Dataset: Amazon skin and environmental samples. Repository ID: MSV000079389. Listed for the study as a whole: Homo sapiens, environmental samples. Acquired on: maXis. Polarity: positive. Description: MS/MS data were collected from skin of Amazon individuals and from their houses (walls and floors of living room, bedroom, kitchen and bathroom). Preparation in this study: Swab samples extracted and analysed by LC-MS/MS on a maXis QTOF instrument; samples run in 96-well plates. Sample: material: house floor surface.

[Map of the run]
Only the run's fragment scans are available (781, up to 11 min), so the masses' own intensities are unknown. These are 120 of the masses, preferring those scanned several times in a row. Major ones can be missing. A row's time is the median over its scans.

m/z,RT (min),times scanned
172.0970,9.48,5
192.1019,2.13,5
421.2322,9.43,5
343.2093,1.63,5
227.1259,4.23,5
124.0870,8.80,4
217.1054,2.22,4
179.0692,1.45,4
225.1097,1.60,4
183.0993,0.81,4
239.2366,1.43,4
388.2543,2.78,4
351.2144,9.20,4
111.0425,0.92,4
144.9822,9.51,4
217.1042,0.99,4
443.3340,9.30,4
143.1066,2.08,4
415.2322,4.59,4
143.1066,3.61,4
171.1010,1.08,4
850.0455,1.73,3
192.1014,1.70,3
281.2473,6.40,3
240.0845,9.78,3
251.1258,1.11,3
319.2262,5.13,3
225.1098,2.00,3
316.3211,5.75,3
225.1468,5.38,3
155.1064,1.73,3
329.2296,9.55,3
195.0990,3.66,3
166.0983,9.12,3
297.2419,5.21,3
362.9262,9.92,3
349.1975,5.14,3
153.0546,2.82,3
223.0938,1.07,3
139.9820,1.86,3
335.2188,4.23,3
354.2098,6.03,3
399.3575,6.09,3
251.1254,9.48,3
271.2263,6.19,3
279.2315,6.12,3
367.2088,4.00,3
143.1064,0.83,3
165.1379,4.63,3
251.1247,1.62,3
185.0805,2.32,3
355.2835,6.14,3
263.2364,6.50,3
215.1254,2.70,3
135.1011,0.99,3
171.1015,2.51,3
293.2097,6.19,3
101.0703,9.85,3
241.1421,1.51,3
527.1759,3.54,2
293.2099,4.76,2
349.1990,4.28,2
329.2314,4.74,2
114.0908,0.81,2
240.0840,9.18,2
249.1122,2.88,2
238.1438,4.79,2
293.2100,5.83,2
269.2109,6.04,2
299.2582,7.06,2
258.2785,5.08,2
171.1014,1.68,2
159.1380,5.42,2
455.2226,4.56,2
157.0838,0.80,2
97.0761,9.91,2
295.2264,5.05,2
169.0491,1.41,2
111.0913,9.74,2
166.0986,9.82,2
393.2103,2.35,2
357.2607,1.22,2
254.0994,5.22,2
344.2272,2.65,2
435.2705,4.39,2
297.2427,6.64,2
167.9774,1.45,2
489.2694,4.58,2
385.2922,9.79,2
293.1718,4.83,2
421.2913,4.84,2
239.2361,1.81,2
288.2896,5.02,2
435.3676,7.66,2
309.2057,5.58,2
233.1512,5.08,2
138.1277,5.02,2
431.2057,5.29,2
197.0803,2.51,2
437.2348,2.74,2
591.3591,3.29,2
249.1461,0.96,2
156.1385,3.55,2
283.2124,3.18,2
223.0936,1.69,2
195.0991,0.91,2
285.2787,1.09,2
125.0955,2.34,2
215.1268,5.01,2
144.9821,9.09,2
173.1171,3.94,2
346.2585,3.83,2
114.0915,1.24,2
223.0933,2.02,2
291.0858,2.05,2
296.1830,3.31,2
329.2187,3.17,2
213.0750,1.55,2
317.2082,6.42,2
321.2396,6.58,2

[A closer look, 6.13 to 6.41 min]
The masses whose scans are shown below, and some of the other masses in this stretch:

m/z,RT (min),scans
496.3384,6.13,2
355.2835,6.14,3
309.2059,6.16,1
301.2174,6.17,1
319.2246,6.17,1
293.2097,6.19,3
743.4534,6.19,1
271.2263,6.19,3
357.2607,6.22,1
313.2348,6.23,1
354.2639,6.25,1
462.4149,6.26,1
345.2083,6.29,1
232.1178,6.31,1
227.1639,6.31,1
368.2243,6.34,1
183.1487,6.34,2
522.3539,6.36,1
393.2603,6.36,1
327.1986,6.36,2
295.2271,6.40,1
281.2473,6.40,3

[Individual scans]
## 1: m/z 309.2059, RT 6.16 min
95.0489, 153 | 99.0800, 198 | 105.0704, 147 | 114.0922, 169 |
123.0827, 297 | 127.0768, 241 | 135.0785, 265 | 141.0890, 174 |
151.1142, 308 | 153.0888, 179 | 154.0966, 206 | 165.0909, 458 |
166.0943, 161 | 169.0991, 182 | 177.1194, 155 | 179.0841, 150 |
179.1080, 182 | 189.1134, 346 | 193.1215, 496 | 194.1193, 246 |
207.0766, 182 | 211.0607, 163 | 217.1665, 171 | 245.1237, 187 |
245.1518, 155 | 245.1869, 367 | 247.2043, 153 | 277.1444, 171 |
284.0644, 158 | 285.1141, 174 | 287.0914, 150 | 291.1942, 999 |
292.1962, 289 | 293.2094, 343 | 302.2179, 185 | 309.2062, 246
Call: Composition C18H29O4+; not identified further.

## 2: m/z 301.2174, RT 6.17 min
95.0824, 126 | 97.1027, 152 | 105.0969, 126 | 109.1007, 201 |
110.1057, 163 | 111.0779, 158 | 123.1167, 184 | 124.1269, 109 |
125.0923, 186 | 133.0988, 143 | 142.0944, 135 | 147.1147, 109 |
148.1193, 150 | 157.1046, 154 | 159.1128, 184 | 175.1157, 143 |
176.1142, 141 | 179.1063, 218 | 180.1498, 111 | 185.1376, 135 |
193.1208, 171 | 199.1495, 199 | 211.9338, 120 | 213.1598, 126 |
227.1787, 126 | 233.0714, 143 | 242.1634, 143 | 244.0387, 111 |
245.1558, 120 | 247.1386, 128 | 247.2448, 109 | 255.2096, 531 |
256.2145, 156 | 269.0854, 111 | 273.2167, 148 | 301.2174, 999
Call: Best ion formula, uncertain: C20H29O2+. Much of the strong signal is not assigned to this ion.

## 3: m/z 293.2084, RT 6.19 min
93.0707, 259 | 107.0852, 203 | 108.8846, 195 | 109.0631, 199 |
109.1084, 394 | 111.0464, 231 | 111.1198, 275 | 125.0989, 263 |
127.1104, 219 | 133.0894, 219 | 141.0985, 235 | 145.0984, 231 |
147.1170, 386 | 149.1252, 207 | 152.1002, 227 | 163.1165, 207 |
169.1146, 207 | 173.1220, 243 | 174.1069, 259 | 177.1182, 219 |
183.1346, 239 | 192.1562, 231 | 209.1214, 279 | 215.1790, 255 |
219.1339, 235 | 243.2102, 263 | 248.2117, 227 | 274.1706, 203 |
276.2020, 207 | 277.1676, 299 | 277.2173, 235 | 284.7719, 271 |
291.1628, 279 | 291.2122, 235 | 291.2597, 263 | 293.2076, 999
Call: Composition C16H30NaO3+; not identified further. This ion alone may not settle the call. Much of the strong signal is not assigned to this ion.

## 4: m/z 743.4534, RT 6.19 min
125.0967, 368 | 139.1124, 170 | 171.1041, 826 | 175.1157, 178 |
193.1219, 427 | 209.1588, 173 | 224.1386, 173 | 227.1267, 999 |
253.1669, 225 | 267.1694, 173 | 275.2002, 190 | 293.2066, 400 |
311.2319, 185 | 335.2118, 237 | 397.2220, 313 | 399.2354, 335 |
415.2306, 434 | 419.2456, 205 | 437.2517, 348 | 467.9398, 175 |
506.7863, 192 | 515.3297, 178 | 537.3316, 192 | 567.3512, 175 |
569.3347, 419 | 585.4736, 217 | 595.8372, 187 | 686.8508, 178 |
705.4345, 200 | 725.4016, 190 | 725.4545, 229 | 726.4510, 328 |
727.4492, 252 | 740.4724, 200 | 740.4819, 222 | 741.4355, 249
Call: Low-mass fragments fit 139.1124 C9H15O+, 125.0967 C8H13O+. No confident formula. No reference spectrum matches.

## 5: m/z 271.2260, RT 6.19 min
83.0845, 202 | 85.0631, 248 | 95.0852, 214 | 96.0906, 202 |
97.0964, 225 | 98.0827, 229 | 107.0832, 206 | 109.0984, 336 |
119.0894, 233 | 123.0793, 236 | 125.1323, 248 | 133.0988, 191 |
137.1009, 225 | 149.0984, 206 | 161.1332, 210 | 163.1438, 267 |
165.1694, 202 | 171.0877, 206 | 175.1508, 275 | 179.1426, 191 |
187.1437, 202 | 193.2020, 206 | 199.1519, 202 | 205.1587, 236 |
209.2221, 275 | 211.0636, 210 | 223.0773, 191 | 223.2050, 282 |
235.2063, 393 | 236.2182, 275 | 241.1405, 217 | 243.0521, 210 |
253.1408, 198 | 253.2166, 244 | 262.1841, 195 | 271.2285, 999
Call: Composition C16H31O3+; not identified further. This scan alone may not settle the call. Much of the strong signal is not assigned to this ion.

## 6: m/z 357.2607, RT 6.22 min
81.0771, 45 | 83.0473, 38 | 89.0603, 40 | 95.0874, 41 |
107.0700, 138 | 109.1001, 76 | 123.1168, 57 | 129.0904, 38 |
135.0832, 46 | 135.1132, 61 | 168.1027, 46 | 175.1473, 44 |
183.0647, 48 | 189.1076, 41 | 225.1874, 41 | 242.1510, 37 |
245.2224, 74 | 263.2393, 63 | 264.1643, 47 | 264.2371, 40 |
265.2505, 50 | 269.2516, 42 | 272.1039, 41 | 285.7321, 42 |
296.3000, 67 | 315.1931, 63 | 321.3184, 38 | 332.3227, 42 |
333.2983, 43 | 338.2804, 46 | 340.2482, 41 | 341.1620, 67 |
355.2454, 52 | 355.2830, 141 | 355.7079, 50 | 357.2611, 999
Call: Best ion formula, uncertain: C18H38NaO5+. This ion alone may not settle the call.

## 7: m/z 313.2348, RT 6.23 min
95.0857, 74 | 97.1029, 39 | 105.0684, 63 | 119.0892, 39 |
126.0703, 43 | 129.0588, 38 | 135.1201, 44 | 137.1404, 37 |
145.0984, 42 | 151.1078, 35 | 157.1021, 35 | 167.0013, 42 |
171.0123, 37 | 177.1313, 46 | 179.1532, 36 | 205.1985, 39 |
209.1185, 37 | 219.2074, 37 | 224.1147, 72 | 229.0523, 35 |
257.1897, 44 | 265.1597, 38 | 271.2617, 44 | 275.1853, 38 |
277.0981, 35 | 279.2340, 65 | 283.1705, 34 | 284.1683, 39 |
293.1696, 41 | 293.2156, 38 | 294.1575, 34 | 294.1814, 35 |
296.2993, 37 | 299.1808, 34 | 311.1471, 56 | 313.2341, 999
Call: Composition C16H34NaO4+; not identified further. This ion alone may not settle the call.

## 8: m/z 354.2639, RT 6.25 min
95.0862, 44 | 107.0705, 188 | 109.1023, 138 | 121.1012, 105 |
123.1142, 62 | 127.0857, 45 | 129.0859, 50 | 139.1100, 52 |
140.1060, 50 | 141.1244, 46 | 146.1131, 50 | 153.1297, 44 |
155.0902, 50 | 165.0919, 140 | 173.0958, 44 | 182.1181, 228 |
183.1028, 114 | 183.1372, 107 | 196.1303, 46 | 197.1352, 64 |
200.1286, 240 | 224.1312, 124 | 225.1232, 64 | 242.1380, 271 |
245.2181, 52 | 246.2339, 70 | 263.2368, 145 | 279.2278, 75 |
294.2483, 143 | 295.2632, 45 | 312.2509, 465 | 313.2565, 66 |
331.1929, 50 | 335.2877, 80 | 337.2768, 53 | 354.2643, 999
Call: Composition C20H36NO4+; not identified further.

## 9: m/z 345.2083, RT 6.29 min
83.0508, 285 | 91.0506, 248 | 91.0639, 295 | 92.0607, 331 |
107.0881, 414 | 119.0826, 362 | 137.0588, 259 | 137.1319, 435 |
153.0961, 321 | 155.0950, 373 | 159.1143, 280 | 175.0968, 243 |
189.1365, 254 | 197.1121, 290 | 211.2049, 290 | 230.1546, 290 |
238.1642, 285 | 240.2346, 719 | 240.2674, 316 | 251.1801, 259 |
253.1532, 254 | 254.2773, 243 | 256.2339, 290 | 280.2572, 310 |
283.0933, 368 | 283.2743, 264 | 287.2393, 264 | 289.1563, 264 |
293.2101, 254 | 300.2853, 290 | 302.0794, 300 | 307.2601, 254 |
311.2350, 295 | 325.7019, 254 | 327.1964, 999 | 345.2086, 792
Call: Best ion formula, uncertain: C21H29O4+. This scan alone may not settle the call. Much of the strong signal is not assigned to this ion.

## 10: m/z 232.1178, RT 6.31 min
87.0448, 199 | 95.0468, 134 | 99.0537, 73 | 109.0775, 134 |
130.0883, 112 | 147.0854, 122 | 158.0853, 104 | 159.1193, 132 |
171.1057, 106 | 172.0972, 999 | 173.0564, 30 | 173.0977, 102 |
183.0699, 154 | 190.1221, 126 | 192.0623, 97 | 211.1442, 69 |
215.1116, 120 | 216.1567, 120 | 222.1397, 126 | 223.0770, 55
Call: Composition C10H18NO5+; not identified further. This scan alone may not settle the call. Much of the strong signal is not assigned to this ion.

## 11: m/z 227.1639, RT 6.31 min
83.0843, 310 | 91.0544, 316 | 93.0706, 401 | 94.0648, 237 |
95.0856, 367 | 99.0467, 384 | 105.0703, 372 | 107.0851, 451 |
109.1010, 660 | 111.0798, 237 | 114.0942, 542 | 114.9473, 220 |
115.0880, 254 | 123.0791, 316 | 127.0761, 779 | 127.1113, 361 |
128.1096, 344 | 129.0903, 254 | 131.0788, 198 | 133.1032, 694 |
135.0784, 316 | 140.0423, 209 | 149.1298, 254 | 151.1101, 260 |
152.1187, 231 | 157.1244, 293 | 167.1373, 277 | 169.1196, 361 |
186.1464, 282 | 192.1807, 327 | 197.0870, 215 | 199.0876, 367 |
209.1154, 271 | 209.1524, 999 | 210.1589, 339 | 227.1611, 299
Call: Composition C13H23O3+; not identified further.

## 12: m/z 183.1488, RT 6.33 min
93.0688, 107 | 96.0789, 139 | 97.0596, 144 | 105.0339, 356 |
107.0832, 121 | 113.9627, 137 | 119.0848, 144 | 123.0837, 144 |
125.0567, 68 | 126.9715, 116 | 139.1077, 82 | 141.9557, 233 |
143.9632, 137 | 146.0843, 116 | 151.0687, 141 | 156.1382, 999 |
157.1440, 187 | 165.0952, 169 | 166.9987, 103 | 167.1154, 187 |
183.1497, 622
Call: Best ion formula, uncertain: C10H19N2O+. This scan alone may not settle the call.

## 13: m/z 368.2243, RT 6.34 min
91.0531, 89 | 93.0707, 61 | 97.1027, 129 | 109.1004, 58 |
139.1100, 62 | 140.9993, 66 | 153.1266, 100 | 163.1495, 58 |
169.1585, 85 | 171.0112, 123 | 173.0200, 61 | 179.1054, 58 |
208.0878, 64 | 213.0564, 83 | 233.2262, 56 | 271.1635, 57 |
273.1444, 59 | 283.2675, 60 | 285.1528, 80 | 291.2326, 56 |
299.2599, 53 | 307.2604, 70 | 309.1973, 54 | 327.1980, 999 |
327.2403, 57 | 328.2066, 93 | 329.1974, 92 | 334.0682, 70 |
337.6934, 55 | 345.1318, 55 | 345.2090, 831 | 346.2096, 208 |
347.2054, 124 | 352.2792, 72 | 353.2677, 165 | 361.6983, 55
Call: Low-mass fragments fit 109.1004 C8H13+, 93.0707 C7H9+. No confident formula. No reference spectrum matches.

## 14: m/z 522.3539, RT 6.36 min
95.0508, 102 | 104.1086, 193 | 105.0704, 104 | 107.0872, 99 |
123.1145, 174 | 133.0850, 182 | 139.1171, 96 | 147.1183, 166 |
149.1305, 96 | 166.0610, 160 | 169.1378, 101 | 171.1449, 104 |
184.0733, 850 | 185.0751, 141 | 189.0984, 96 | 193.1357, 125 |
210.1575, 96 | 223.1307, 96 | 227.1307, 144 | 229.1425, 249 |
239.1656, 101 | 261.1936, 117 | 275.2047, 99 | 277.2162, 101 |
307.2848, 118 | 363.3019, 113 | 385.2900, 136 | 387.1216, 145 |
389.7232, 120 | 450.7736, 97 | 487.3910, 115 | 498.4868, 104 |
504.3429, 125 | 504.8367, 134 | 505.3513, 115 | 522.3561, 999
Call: Best ion formula, uncertain: C26H53NO7P+. This scan alone may not settle the call.

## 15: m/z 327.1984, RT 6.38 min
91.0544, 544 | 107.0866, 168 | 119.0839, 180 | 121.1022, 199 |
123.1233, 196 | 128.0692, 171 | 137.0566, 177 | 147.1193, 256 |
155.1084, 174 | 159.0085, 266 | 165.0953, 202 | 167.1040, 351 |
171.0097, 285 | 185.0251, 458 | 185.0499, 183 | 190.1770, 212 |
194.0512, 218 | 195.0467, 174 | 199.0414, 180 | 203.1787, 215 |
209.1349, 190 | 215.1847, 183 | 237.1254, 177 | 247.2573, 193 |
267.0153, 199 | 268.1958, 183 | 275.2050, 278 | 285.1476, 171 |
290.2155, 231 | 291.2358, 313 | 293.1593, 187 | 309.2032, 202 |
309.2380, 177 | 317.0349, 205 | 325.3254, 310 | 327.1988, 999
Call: Best ion formula, uncertain: C18H31O3S+. This scan alone may not settle the call.

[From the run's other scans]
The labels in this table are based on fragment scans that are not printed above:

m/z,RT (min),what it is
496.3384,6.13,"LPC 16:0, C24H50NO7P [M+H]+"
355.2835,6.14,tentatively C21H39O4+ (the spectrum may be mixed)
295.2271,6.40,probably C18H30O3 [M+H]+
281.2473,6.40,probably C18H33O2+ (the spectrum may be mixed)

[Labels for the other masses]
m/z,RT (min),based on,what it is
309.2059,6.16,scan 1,probably C18H29O4+
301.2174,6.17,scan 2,tentatively C20H29O2+ (the spectrum may be mixed)
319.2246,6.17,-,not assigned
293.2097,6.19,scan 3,probably C16H30NaO3+ (the spectrum may be mixed)
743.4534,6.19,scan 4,not assigned
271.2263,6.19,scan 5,probably C16H31O3+ (the spectrum may be mixed)
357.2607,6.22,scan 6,tentatively C18H38NaO5+
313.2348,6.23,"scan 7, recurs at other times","probably C16H34NaO4+ (perhaps background, or a peak's tail)"
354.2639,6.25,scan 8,probably C20H36NO4+
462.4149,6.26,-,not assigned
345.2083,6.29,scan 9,tentatively C21H29O4+ (the spectrum may be mixed)
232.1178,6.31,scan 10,probably C10H18NO5+ (the spectrum may be mixed)
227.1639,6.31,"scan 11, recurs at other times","probably C13H23O3+ (perhaps background, or a peak's tail)"
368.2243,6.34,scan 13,not assigned
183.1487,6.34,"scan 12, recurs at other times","tentatively C10H19N2O+ (perhaps background, or a peak's tail)"
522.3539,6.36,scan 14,tentatively C26H53NO7P+
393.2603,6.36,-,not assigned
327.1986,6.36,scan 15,tentatively C18H31O3S+